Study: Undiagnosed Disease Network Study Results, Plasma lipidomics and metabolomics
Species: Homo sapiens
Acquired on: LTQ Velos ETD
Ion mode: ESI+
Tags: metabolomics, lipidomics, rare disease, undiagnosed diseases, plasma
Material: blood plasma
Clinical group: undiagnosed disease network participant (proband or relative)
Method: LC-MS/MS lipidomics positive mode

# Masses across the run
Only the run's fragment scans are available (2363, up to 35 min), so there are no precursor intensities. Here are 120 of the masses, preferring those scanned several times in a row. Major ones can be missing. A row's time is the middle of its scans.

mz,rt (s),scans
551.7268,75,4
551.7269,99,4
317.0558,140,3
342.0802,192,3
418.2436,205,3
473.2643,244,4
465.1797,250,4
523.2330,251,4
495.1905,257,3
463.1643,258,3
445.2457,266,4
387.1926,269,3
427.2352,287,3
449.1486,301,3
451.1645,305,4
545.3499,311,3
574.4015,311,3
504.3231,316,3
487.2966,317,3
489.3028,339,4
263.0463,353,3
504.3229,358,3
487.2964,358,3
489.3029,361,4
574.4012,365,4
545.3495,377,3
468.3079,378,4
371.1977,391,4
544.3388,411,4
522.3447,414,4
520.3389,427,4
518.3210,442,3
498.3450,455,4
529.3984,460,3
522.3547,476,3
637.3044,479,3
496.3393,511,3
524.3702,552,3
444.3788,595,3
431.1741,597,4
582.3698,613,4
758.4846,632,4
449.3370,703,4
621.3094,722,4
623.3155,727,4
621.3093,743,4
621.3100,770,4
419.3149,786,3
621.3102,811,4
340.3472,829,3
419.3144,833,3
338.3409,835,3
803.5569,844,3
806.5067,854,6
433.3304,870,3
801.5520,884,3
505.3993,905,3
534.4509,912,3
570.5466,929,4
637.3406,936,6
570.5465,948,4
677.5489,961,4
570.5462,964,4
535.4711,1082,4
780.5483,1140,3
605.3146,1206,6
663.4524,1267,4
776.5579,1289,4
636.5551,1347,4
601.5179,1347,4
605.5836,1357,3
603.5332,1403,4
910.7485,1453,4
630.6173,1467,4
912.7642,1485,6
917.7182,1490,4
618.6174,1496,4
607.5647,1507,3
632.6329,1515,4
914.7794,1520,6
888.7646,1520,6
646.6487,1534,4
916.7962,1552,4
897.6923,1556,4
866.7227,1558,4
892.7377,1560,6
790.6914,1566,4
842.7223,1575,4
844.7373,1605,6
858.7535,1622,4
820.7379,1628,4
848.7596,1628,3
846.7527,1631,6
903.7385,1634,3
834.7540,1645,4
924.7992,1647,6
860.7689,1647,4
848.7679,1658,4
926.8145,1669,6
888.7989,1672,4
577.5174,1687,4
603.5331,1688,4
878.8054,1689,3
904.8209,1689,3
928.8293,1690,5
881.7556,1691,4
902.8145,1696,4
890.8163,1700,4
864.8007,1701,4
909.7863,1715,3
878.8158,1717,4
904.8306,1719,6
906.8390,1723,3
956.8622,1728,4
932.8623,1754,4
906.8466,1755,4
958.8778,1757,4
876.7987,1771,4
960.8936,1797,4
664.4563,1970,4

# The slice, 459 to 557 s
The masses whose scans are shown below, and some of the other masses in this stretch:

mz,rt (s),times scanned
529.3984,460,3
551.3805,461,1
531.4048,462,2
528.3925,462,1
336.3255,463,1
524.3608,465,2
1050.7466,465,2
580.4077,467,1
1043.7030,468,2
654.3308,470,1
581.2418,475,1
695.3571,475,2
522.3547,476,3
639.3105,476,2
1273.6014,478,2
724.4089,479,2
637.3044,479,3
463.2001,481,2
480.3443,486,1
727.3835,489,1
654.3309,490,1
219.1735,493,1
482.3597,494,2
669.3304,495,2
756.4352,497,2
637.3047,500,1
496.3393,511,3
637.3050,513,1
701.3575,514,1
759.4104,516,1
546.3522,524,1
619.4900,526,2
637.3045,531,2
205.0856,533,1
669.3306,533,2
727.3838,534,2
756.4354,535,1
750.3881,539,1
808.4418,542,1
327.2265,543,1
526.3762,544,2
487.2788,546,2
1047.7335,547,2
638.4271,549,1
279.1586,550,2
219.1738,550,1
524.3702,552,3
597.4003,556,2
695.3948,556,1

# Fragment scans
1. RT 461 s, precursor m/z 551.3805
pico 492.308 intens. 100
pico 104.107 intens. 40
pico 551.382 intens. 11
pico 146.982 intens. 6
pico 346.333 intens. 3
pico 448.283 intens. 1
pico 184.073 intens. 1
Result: Neutral losses: C3H9N to 492.308. Low-mass fragments fit 104.107 C5H14NO+. Formula: undetermined. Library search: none.

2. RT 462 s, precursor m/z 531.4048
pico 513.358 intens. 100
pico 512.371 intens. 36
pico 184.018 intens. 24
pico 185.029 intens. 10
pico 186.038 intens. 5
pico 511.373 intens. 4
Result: Best ion formula, uncertain: C33H55O5+. This scan alone may not settle the call. Much of the strong signal is not assigned to this ion.

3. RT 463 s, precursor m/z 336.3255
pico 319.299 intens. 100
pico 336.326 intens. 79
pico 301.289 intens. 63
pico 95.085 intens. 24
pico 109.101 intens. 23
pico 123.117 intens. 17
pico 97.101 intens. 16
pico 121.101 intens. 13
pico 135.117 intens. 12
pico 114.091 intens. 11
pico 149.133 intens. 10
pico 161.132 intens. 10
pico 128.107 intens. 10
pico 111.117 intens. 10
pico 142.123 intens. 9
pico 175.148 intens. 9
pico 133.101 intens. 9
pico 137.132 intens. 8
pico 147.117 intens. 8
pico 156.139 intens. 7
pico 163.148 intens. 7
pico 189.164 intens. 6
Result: The ion is C22H42NO+. (p = 0.99).
Peaks:
  95.085 C7H11+
  97.101 C7H13+
  109.101 C8H13+
  111.117 C8H15+
  114.091 C6H12NO+
  121.101 C9H13+
  123.117 C9H15+
  128.107 C7H14NO+
  133.101 C10H13+
  135.117 C10H15+
  137.132 C10H17+
  142.123 C8H16NO+
  147.117 C11H15+
  149.133 C11H17+
  156.139 C9H18NO+
  161.132 C12H17+
  163.148 C12H19+
  175.148 C13H19+
  301.289 C22H37+ loss of H2O + NH3
  319.299 C22H39O+ loss of NH3
  336.326 C22H42NO+ (precursor)

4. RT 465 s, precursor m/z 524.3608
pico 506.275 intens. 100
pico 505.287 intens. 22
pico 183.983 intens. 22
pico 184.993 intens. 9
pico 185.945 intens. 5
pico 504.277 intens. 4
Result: The ion is C26H53NO7P+. The selected precursor is its M+2 isotope peak.

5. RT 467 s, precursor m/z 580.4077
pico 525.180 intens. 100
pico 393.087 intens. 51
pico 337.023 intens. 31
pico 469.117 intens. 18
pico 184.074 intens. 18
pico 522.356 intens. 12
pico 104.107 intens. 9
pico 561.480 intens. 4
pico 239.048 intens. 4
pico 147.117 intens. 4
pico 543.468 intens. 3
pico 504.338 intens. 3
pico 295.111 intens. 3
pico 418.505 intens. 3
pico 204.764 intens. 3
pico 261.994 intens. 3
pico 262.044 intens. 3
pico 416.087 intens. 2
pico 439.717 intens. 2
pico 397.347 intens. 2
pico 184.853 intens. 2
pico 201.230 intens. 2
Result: Best ion formula, uncertain: C28H59N3O7P+. This scan alone may not settle the call. Much of the strong signal is not assigned to this ion.

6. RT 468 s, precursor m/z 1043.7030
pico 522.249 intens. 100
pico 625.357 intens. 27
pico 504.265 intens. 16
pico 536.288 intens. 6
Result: The ion is C52H105N2O14P2+. This scan alone may not settle the call. Much of the strong signal is not assigned to this ion.

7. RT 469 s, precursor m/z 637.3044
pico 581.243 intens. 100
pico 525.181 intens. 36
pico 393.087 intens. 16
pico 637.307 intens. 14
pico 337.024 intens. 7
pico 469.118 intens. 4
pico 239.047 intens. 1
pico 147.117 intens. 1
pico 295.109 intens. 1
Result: Best ion formula, uncertain: C33H51O8P2+. This ion alone may not settle the call. (p = 0.63).
Peaks:
  337.024 C11H15O8P2+
  393.087 C15H23O8P2+
  469.118 C21H27O8P2+
  525.181 C25H35O8P2+
  581.243 C29H43O8P2+ loss of C4H8
  637.307 C33H51O8P2+ (precursor)

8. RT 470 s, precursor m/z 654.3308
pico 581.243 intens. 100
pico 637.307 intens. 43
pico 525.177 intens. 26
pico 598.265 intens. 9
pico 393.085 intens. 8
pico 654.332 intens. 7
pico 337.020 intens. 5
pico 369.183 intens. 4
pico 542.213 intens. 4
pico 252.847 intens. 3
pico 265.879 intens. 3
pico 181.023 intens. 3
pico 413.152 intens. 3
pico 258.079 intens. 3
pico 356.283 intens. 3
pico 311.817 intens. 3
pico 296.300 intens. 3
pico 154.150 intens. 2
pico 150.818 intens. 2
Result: Best ion formula, uncertain: C33H54NO8P2+. (p = 0.58).
Chance of each structure for C33H50O8P2 [M+NH4]+:
  33% CC(C)(C)c1ccc(OP2(=O)OCC3(CO2)COP(=O)(Oc2ccc(C(C)(C)C)cc2C(C)(C)C)OC3)c(C(C)(C)C)c1
  67% not listed
Peaks:
  369.183 C19H30O5P+
  393.085 C15H23O8P2+
  581.243 C29H43O8P2+ loss of C4H11N
  637.307 C33H51O8P2+ loss of NH3
  654.332 C33H54NO8P2+ (precursor)

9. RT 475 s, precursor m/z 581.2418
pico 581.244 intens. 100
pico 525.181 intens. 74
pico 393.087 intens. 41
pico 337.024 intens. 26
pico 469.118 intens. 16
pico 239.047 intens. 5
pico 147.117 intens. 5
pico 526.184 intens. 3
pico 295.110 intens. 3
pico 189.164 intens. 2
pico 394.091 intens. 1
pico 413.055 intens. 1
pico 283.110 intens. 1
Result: Neutral losses: C4H8 to 525.181. Low-mass fragments fit 147.117 C11H15+. Formula: undetermined. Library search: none.

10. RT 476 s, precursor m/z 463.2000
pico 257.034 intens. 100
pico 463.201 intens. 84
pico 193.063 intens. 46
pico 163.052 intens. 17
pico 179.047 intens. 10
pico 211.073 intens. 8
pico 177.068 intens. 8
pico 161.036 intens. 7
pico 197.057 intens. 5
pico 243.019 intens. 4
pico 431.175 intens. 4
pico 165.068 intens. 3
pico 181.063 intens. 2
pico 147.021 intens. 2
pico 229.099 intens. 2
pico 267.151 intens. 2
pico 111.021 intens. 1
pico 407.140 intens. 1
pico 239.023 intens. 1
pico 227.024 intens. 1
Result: Tentative formulas, best first: C21H37O7P2+, score 0.37. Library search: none.

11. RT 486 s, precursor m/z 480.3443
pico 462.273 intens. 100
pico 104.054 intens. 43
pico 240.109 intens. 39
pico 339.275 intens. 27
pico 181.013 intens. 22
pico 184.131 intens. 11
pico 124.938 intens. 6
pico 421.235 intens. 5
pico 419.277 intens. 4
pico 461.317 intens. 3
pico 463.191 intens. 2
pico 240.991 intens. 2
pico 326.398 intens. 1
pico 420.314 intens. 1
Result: Best ion formula, uncertain: C24H51NO6P+. This scan alone may not settle the call.

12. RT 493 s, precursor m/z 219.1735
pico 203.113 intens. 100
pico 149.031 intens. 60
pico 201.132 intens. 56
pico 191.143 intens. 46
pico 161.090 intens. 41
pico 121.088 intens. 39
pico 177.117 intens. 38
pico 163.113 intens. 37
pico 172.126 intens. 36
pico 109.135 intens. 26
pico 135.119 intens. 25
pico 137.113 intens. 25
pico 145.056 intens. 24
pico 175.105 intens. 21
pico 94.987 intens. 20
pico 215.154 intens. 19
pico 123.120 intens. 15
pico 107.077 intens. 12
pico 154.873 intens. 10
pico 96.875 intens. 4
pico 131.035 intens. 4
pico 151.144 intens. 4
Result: Best ion formula, uncertain: C15H23O+. This scan alone may not settle the call. Much of the strong signal is not assigned to this ion.

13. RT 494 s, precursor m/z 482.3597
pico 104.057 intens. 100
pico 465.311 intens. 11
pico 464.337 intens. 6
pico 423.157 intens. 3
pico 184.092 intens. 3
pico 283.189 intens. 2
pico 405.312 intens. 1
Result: The ion is C24H53NO6P+. This scan alone may not settle the call. Much of the strong signal is not assigned to this ion.

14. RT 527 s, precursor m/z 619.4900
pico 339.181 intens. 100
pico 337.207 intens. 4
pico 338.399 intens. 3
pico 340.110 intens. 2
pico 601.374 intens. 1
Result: Best ion formula, uncertain: C36H68NaO6+. This scan alone may not settle the call.

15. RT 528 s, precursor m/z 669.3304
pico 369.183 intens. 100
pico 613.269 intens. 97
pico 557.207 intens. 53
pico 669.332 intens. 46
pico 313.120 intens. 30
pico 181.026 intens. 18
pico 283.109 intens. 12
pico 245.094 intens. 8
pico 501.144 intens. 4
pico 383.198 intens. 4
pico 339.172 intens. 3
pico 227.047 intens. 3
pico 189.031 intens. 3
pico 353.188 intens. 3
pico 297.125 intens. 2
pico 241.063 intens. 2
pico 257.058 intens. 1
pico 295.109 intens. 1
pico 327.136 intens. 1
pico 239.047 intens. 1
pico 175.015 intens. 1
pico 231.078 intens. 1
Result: Neutral losses: C4H8 to 613.269. Tentative formulas, best first: C34H55O9P2+, score 0.18. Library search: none.

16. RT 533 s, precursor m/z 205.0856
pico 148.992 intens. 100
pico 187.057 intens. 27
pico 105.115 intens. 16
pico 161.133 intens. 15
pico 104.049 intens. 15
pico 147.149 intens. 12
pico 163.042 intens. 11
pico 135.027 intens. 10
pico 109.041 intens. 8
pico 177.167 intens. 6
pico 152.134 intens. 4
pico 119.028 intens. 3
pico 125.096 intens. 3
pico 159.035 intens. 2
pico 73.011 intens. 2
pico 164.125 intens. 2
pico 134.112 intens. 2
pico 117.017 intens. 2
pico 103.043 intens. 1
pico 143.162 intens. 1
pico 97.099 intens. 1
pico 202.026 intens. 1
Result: Best ion formula, uncertain: C12H13O3+. This scan alone may not settle the call. Much of the strong signal is not assigned to this ion.

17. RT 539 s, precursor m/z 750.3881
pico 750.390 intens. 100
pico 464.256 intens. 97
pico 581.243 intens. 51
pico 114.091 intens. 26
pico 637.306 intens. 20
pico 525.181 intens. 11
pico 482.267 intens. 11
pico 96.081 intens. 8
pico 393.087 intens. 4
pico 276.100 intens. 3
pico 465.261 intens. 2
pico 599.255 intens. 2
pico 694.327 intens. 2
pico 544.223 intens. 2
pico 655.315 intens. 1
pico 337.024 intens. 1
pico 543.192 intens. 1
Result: Low-mass fragments fit 114.091 C6H12NO+, 96.081 C6H10N+. Tentative formulas, best first: C39H62NO9P2+, score 0.20. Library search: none.

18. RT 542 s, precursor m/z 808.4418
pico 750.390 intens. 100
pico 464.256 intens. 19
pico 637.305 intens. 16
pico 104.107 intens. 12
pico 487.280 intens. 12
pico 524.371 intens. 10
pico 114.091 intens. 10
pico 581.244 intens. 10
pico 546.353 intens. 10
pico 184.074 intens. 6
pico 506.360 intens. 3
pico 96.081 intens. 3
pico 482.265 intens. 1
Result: Low-mass fragments fit 114.091 C6H12NO+, 104.107 C5H14NO+. Formula: undetermined. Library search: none.

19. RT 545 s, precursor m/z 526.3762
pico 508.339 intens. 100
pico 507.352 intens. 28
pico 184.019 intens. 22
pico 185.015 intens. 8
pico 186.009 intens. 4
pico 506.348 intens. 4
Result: Best ion formula, uncertain: C26H55NO7P+. The selected precursor is its M+2 isotope peak. (p = 0.63)

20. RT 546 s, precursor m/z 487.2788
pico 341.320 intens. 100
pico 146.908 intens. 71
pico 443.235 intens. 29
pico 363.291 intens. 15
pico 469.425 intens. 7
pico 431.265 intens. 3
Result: Best ion formula, uncertain: C23H45NaO7P+. This scan alone may not settle the call.

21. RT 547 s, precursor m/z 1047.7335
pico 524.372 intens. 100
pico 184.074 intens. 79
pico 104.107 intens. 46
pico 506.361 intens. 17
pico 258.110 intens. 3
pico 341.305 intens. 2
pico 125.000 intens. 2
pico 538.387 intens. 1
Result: The ion is C52H109N2O14P2+. (p = 0.99).
Peaks:
  104.107 C5H14NO+
  184.074 C5H15NO4P+

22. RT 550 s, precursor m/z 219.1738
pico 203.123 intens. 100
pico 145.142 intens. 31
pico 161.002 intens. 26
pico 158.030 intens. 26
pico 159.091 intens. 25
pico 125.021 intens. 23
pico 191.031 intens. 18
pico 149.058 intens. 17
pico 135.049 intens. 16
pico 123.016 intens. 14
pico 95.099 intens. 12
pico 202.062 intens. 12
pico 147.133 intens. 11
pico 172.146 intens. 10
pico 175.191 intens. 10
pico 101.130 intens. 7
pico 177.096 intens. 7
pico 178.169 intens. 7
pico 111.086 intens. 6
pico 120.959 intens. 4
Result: The ion is C15H23O+. This scan alone may not settle the call. Much of the strong signal is not assigned to this ion.

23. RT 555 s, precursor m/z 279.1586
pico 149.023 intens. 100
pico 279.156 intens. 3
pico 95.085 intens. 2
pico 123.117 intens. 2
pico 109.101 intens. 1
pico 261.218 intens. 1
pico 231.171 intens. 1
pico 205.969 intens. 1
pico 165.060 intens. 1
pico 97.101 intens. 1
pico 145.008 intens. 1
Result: Tentatively Dibutyl phthalate, CCCCOC(=O)c1ccccc1C(=O)OCCCC or a related isomer (C16H22O4, [M+H]+). (p = 0.52). Class: Benzene and substituted derivatives.
Peaks:
  149.023 C8H5O3+
  279.156 C16H23O4+ (precursor)

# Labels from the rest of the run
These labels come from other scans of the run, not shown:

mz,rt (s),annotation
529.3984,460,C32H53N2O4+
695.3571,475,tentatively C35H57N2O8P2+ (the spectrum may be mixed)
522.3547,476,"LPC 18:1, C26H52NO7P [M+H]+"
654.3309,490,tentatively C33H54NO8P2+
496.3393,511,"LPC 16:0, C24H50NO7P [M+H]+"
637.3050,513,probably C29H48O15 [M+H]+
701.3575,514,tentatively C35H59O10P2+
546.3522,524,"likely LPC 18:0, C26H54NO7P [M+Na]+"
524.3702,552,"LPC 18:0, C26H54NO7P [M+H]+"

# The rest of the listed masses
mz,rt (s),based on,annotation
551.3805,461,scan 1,unlabelled
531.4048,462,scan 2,tentatively C33H55O5+ (the spectrum may be mixed)
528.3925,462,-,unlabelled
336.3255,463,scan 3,C22H42NO+
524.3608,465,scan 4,perhaps an isotope peak of C26H53NO7P+
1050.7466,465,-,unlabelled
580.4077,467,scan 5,tentatively C28H59N3O7P+ (the spectrum may be mixed)
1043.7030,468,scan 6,probably C52H105N2O14P2+ (the spectrum may be mixed)
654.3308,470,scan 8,tentatively C33H54NO8P2+
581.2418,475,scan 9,unlabelled
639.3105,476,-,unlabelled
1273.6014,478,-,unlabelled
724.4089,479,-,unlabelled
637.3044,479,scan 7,tentatively C33H51O8P2+
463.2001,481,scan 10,unlabelled
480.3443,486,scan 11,tentatively C24H51NO6P+
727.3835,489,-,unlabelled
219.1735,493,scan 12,tentatively C15H23O+ (the spectrum may be mixed)
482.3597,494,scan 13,probably C24H53NO6P+ (the spectrum may be mixed)
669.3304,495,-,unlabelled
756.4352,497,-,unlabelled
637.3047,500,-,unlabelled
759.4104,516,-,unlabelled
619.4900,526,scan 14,tentatively C36H68NaO6+
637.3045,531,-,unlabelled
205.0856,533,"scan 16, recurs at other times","tentatively C12H13O3+ (the spectrum may be mixed) (perhaps background, or a peak's tail)"
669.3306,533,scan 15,unlabelled
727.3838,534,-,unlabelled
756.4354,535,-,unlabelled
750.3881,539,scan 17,unlabelled
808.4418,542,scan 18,unlabelled
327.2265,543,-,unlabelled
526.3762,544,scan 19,perhaps an isotope peak of C26H55NO7P+
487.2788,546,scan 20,tentatively C23H45NaO7P+
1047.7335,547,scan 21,C52H109N2O14P2+
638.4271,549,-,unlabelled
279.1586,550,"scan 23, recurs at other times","tentatively Dibutyl phthalate or an isomer, C16H22O4 [M+H]+, usually a lab contaminant (perhaps background, or a peak's tail)"
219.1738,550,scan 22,probably C15H23O+ (the spectrum may be mixed)
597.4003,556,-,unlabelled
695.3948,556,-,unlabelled